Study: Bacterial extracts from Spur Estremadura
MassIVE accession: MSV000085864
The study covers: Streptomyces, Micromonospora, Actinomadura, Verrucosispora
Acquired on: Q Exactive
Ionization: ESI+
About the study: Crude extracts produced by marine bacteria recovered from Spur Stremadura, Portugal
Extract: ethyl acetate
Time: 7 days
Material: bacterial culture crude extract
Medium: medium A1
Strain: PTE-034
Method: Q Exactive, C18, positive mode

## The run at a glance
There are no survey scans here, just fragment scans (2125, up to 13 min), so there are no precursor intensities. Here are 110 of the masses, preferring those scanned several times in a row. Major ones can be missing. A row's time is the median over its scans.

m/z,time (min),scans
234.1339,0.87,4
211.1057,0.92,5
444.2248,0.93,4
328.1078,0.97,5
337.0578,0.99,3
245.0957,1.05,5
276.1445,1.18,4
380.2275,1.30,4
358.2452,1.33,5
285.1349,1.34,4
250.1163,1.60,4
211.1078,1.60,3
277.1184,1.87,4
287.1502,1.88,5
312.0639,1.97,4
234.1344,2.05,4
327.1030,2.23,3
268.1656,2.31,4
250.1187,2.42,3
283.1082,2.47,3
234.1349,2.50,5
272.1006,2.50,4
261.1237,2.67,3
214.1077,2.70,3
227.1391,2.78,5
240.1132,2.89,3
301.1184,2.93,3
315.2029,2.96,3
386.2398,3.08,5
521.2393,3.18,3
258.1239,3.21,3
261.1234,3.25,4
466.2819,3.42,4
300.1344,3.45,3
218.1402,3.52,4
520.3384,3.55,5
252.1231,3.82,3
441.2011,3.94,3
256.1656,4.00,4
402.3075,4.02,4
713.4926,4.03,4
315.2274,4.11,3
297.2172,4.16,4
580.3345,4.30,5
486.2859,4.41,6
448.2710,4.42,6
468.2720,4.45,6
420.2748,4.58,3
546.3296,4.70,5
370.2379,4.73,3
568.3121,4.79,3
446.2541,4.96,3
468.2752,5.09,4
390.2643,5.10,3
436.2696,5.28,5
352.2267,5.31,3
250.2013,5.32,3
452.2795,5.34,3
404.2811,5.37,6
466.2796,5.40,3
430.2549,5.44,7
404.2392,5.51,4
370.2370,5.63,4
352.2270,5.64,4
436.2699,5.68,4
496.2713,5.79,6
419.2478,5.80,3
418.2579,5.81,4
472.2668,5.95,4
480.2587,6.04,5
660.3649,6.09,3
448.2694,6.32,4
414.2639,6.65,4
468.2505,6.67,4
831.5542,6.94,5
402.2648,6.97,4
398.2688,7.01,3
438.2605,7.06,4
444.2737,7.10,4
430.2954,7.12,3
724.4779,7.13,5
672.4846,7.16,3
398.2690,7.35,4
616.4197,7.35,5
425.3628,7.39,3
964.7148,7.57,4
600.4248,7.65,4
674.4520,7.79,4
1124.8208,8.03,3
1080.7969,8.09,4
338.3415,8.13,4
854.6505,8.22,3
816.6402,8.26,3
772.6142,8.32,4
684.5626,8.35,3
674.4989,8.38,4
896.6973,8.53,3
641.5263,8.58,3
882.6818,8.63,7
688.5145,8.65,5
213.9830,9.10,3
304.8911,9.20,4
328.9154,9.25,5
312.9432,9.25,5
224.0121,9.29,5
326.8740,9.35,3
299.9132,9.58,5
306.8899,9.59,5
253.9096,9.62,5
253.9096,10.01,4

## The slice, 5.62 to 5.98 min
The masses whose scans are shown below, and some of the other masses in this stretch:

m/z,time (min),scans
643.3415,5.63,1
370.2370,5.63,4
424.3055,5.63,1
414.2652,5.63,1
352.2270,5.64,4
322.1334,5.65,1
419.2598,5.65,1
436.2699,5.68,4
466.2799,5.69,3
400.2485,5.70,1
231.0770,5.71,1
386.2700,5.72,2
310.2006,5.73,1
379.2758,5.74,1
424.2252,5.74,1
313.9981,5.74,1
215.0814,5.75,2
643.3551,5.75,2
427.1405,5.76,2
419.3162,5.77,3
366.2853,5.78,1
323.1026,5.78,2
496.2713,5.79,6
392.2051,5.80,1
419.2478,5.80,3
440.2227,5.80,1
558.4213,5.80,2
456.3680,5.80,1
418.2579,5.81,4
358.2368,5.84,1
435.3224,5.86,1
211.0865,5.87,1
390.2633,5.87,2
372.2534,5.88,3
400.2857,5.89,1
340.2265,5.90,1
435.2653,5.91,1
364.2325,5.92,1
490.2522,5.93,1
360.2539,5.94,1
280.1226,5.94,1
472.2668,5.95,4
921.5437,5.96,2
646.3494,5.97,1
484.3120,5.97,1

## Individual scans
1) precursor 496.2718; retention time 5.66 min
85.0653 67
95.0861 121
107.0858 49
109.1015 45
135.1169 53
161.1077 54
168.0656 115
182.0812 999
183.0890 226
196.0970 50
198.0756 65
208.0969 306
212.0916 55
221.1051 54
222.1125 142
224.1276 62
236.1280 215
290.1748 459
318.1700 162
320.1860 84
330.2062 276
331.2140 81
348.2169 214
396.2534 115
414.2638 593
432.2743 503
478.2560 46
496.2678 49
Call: Low-mass fragments fit 161.1077 C10H13N2+, 135.1169 C10H15+, 95.0861 C7H11+, 85.0653 C5H9O+. Formula candidates: C26H42NO6S+ 0.36; C29H38NO6+ 0.13.

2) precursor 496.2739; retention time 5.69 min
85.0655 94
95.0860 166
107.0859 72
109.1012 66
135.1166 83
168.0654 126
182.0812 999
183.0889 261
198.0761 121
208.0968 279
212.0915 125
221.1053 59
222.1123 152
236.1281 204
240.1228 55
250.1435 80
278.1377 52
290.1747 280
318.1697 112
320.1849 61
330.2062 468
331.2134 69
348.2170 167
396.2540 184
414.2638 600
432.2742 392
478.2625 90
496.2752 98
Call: Formula candidates: C26H42NO6S+ 0.55; C22H42NO11+ 0.45. Assuming C26H42NO6S+: assigned ions: 478.2625 C26H40NO5S+, 432.2742 C25H38NO5+, 414.2638 C25H36NO4+, 396.2540 C25H34NO3+, 348.2170 C20H30NO4+, 331.2134 C17H31O6+, 330.2062 C20H28NO3+, 320.1849 C18H26NO4+, 318.1697 C18H24NO4+, 290.1747 C17H24NO3+, 278.1377 C15H20NO4+, 250.1435 C14H20NO3+, 240.1228 C12H18NO4+, 236.1281 C13H18NO3+, 222.1123 C12H16NO3+, 212.0915 C10H14NO4+, 208.0968 C11H14NO3+, 198.0761 C9H12NO4+, 182.0812 C9H12NO3+, 168.0654 C8H10NO3+, 135.1166 C10H15+, 109.1012 C8H13+, 107.0859 C8H11+, 95.0860 C7H11+, 85.0655 C5H9O+.

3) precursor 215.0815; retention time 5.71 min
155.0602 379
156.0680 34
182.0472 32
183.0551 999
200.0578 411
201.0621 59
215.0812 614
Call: C12H11N2O2+; most likely C12H10N2O2 as [M+H]+. No structure assigned. (p = 0.97).
Fragment ions: 215.0812 = precursor; 200.0578 = C11H8N2O2+•; 183.0551 = C11H7N2O+ loss of CH4O; 155.0602 = C10H7N2+ loss of C2H4O2

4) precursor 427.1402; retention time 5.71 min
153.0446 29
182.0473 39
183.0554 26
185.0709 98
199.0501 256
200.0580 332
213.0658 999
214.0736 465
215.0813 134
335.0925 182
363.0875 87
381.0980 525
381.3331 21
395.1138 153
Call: Losses from the precursor: CH4O to 395.1138, C2H6O to 381.0980. Formula candidates: C24H19N4O4+ 0.19.

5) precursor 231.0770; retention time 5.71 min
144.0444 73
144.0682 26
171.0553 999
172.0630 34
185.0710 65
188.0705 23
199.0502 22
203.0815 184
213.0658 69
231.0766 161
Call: C12H11N2O3+; most likely C12H10N2O3 as [M+H]+. No structure assigned. (p = 0.91).
Fragment ions: 231.0766 = precursor; 213.0658 = C12H9N2O2+ loss of H2O; 203.0815 = C11H11N2O2+ loss of CO; 185.0710 = C11H9N2O+ loss of CH2O2; 171.0553 = C10H7N2O+ loss of C2H4O2; 144.0444 = C9H6NO+ loss of C3H5NO2

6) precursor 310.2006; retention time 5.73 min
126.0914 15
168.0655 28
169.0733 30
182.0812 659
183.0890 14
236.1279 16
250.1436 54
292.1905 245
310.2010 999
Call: Best ion formula, uncertain: C17H28NO4+. (p = 0.85).
Fragment ions: 310.2010 = precursor; 292.1905 = C17H26NO3+ loss of H2O; 250.1436 = C14H20NO3+ loss of C3H8O; 182.0812 = C9H12NO3+; 168.0655 = C8H10NO3+

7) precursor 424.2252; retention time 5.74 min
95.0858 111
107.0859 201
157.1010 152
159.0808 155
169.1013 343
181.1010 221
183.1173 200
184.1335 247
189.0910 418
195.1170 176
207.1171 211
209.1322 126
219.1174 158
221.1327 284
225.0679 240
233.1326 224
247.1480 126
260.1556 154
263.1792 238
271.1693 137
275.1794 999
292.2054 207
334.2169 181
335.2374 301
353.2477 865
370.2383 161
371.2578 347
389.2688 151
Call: C24H35KNO3+; most likely C24H35NO3 as [M+K]+. No structure assigned. This ion alone may not settle the call. (p = 0.75).
Fragment ions: 371.2578 = C24H35O3+ loss of KN; 370.2383 = C23H32NO3+ loss of CH3K; 353.2477 = C24H33O2+ loss of H2KNO; 335.2374 = C24H31O+; 271.1693 = C18H23O2+; 233.1326 = C18H17+; 225.0679 = C13H14KO+; 221.1327 = C17H17+; 219.1174 = C17H15+; 209.1322 = C16H17+; 207.1171 = C16H15+; 195.1170 = C15H15+; 189.0910 = C12H13O2+; 184.1335 = C10H18NO2+; 183.1173 = C14H15+; 181.1010 = C14H13+; 169.1013 = C13H13+; 159.0808 = C11H11O+; 157.1010 = C12H13+; 107.0859 = C8H11+; 95.0858 = C7H11+

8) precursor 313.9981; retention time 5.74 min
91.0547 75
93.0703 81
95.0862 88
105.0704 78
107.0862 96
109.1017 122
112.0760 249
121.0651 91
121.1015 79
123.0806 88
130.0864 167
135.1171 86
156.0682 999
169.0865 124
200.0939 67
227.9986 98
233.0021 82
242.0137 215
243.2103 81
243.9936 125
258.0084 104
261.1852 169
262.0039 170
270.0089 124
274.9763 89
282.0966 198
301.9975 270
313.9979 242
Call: Losses from the precursor: CO2 to 270.0089. Low-mass fragments fit 109.1017 C8H13+, 107.0862 C8H11+, 105.0704 C8H9+, 95.0862 C7H11+, 93.0703 C7H9+, 91.0547 C7H7+.

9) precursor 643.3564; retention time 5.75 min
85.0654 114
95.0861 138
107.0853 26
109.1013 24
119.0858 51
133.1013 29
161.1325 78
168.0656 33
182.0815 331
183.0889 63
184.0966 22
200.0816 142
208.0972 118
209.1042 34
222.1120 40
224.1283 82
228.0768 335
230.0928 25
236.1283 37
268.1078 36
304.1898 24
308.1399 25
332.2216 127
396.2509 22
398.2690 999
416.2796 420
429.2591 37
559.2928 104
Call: Low-mass fragments fit 161.1325 C12H17+, 119.0858 C9H11+, 95.0861 C7H11+, 85.0654 C5H9O+.

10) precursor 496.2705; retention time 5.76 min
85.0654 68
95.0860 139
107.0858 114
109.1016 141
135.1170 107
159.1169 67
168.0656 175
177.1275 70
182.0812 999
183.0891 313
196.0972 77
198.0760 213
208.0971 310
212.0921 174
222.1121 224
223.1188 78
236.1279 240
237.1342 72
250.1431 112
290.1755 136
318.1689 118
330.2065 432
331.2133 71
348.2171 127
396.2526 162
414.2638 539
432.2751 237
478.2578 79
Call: Formula candidates: C29H38NO6+ 0.77. If right, neutral C29H37NO6, [M+H]+. Assuming C29H38NO6+: peaks explained: 478.2578 C29H36NO5+, 414.2638 C25H36NO4+, 396.2526 C25H34NO3+, 348.2171 C20H30NO4+, 331.2133 C17H31O6+, 330.2065 C20H28NO3+, 318.1689 C18H24NO4+, 290.1755 C17H24NO3+, 250.1431 C14H20NO3+, 236.1279 C13H18NO3+, 223.1188 C9H19O6+, 222.1121 C12H16NO3+, 212.0921 C10H14NO4+, 208.0971 C11H14NO3+, 198.0760 C9H12NO4+, 196.0972 C10H14NO3+, 182.0812 C9H12NO3+, 177.1275 C12H17O+, 168.0656 C8H10NO3+, 159.1169 C12H15+, 135.1170 C10H15+, 109.1016 C8H13+, 107.0858 C8H11+, 95.0860 C7H11+, 85.0654 C5H9O+.

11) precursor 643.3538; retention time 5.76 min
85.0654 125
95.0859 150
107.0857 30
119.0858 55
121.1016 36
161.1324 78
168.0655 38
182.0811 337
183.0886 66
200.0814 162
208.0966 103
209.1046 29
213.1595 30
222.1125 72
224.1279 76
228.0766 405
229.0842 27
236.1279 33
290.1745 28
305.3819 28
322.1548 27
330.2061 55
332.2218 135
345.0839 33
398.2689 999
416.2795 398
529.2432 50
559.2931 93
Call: Low-mass fragments fit 161.1324 C12H17+, 119.0858 C9H11+, 95.0859 C7H11+, 85.0654 C5H9O+.

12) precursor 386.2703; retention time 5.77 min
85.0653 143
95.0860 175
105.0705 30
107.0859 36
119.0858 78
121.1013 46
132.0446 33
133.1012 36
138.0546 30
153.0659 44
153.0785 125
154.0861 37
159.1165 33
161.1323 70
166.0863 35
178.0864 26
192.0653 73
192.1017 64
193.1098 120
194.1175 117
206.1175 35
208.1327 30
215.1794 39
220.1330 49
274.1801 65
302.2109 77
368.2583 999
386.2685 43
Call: Elutes with scan 7, and the two masses fit one molecule, C24H35NO3, as [M+K]+ there and [M+H]+ here. That would make the ion C24H36NO3+.
Fragment ions: 386.2685 = precursor; 368.2583 = C24H34NO2+ loss of H2O; 302.2109 = C19H28NO2+ loss of C5H8O; 274.1801 = C17H24NO2+; 220.1330 = C13H18NO2+; 194.1175 = C11H16NO2+; 193.1098 = C11H15NO2+•; 192.1017 = C11H14NO2+; 192.0653 = C10H10NO3+; 161.1323 = C12H17+; 153.0785 = C8H11NO2+•; 121.1013 = C9H13+; 119.0858 = C9H11+; 95.0860 = C7H11+; 85.0653 = C5H9O+

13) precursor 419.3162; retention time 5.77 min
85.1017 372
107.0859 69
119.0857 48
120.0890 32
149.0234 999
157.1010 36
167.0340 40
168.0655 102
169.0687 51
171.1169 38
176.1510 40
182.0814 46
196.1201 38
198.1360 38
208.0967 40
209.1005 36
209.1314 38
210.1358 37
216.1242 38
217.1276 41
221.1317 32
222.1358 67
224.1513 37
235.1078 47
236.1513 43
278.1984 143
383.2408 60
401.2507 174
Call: C26H43O4+; most likely C26H42O4 as [M+H]+. No structure assigned. (p = 0.84). Likely class: Benzene and substituted derivatives.
Fragment ions: 149.0234 = C8H5O3+; 119.0857 = C9H11+; 107.0859 = C8H11+; 85.1017 = C6H13+

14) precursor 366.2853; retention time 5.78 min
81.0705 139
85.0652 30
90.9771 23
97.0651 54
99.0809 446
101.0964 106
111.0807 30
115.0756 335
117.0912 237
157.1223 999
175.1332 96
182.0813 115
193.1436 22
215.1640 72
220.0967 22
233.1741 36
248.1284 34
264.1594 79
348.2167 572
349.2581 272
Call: C18H40NO6+; most likely C18H36O6 as [M+NH4]+. No structure assigned. (p = 0.92).
Fragment ions: 349.2581 = C18H37O6+ loss of NH3; 175.1332 = C9H19O3+; 157.1223 = C9H17O2+; 117.0912 = C6H13O2+; 115.0756 = C6H11O2+; 101.0964 = C6H13O+; 99.0809 = C6H11O+; 97.0651 = C6H9O+; 81.0705 = C6H9+
Candidates for C18H36O6 [M+NH4]+, with the chance of each: C=CCOCC(C)OCC(C)OCC(C)OCC(C)OCC(C)O: 0.17; CC1COC(C)COC(C)COC(C)COC(C)COC(C)CO1: 0.11; 1,5,9,13,17,21-hexaoxacyclotetracosane, C1COCCCOCCCOCCCOCCCOCCCOC1: 0.07; C=CCOC(C)COC(C)COC(C)COC(C)COC(C)CO: 0.04; none of these: 0.61

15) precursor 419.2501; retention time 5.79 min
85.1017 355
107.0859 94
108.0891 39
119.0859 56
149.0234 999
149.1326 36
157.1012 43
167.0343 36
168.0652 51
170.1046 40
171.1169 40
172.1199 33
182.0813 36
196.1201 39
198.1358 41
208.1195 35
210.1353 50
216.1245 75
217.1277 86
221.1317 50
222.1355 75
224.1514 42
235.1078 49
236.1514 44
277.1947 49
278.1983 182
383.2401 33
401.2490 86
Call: Low-mass fragments fit 119.0859 C9H11+, 107.0859 C8H11+, 85.1017 C6H13+.

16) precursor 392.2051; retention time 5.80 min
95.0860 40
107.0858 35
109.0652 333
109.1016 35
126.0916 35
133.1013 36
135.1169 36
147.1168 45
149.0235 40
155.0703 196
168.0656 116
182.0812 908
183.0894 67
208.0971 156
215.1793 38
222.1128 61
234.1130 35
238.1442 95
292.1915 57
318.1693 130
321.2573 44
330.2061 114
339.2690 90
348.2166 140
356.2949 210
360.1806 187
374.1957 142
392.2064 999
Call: Losses from the precursor: H2O to 374.1957, CH4O to 360.1806, CO2 to 348.2166. Low-mass fragments fit 109.0652 C7H9O+. Formula candidates: C21H30NO6+ 0.48; C19H31NNaO6+ 0.12.

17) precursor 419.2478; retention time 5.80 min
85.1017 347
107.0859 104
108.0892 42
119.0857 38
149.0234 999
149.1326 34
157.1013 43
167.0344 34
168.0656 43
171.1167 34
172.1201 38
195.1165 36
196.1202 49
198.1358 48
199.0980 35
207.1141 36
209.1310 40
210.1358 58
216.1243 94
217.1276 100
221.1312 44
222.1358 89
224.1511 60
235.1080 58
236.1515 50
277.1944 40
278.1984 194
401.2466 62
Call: Low-mass fragments fit 107.0859 C8H11+, 85.1017 C6H13+.

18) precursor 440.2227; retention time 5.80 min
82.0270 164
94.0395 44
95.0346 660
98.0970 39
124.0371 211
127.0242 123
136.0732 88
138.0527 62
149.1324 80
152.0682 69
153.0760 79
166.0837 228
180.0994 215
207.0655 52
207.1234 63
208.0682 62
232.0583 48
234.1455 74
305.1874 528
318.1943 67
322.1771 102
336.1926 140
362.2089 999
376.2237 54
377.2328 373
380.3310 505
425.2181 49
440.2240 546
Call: Low-mass fragments fit 149.1324 C11H17+, 95.0346 C3H3N4+.

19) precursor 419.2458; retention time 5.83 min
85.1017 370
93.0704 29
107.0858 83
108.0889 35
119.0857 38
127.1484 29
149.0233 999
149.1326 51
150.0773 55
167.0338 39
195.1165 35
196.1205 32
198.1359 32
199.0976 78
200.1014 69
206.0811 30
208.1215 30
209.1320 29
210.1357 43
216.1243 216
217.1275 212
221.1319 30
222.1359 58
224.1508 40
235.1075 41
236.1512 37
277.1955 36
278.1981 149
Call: Low-mass fragments fit 149.1326 C11H17+, 107.0858 C8H11+, 85.1017 C6H13+.

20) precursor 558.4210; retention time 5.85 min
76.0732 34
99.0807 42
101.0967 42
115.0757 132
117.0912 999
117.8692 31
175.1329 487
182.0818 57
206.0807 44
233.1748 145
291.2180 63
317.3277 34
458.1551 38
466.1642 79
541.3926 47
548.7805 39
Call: [M+NH4]+ of C27H56O10; best candidate, uncertain: PPG (9), CC(O)COC(C)COC(C)COC(C)COC(C)COC(C)COC(C)COC(C)COC(C)CO. (p = 0.66).
Fragment ions: 541.3926 = C27H57O10+ loss of NH3; 291.2180 = C15H31O5+; 233.1748 = C12H25O4+; 206.0807 = C11H12NO3+; 182.0818 = C9H12NO3+; 175.1329 = C9H19O3+; 117.0912 = C6H13O2+; 115.0757 = C6H11O2+; 101.0967 = C6H13O+; 99.0807 = C6H11O+
Candidates for C27H56O10 [M+NH4]+, with the chance of each: PPG (9), CC(O)COC(C)COC(C)COC(C)COC(C)COC(C)COC(C)COC(C)COC(C)CO: 0.66; none of these: 0.34

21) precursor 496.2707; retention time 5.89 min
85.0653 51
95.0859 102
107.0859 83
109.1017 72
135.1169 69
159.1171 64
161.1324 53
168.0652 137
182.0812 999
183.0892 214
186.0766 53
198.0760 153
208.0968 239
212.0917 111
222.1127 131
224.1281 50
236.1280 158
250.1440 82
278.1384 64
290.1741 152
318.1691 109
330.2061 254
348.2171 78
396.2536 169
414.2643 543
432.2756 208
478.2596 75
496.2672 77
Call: Formula candidates: C29H38NO6+ 0.77; C26H42NO6S+ 0.22. If right, neutral C29H37NO6, [M+H]+. Assuming C29H38NO6+: fragments: 478.2596 C29H36NO5+, 414.2643 C25H36NO4+, 396.2536 C25H34NO3+, 348.2171 C20H30NO4+, 330.2061 C20H28NO3+, 318.1691 C18H24NO4+, 290.1741 C17H24NO3+, 278.1384 C15H20NO4+, 250.1440 C14H20NO3+, 236.1280 C13H18NO3+, 224.1281 C12H18NO3+, 222.1127 C12H16NO3+, 212.0917 C10H14NO4+, 208.0968 C11H14NO3+, 198.0760 C9H12NO4+, 186.0766 C8H12NO4+, 182.0812 C9H12NO3+, 168.0652 C8H10NO3+, 161.1324 C12H17+, 159.1171 C12H15+, 135.1169 C10H15+, 109.1017 C8H13+, 107.0859 C8H11+, 95.0859 C7H11+, 85.0653 C5H9O+.

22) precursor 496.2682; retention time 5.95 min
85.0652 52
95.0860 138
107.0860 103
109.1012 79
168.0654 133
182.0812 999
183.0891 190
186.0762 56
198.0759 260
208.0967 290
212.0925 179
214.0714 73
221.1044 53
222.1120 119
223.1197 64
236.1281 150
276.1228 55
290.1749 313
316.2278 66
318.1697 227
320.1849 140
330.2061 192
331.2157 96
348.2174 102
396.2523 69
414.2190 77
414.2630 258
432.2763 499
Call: Low-mass fragments fit 109.1012 C8H13+, 107.0860 C8H11+, 95.0860 C7H11+, 85.0652 C5H9O+. Formula candidates: C29H38NO6+ 0.21.

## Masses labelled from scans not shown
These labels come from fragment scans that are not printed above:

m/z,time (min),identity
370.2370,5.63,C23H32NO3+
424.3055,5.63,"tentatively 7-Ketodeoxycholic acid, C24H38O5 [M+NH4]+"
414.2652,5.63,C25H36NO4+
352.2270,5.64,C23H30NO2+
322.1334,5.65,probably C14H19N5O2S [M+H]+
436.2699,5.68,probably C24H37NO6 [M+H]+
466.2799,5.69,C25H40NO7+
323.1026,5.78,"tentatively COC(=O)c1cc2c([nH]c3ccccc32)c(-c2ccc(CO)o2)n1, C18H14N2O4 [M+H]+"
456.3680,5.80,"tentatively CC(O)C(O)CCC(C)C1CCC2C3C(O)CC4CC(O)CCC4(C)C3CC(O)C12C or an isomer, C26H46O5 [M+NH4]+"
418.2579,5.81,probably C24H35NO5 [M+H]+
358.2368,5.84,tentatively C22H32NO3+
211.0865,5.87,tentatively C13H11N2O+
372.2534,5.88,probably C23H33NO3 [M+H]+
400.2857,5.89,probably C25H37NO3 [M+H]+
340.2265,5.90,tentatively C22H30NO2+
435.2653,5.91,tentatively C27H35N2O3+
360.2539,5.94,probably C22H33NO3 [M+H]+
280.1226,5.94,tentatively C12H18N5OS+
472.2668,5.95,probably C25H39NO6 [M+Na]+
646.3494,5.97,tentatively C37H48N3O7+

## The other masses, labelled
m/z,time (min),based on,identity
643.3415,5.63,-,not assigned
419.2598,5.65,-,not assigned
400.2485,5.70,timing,probably [M+H-2H2O]+ of the molecule that gives 436.2699 (C24H37NO6)
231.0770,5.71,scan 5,probably C12H10N2O3 [M+H]+
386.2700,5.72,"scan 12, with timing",probably [M+H]+ of the molecule that gives 424.2252 (C24H35NO3)
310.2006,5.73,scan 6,tentatively C17H28NO4+
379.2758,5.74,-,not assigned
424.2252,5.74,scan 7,probably C24H35NO3 [M+K]+
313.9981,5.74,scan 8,not assigned
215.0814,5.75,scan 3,probably C12H10N2O2 [M+H]+
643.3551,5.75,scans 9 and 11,not assigned
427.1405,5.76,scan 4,not assigned
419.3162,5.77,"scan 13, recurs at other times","probably C26H42O4 [M+H]+ (perhaps background, or a peak's tail)"
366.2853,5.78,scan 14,probably C18H36O6 [M+NH4]+
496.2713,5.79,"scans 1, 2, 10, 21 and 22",not assigned
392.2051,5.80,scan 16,not assigned
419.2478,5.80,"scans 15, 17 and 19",not assigned
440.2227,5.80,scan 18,not assigned
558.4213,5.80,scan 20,"tentatively PPG (9), C27H56O10 [M+NH4]+, usually a lab contaminant"
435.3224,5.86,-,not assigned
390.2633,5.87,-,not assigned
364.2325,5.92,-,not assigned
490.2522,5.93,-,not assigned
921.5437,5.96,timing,probably [2M+Na]+ of the molecule that gives 472.2668 (C25H39NO6)
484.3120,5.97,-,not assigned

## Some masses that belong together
- At 5.68 min, 2 masses probably come from one molecule, C24H37NO6: 436.2699 [M+H]+ and 400.2485 [M+H-2H2O]+.
- At 5.74 min, 2 masses probably come from one molecule, C24H35NO3: 424.2252 [M+K]+ and 386.2700 [M+H]+.
- At 5.95 min, 2 masses probably come from one molecule, C25H39NO6: 472.2668 [M+Na]+ and 921.5437 [2M+Na]+.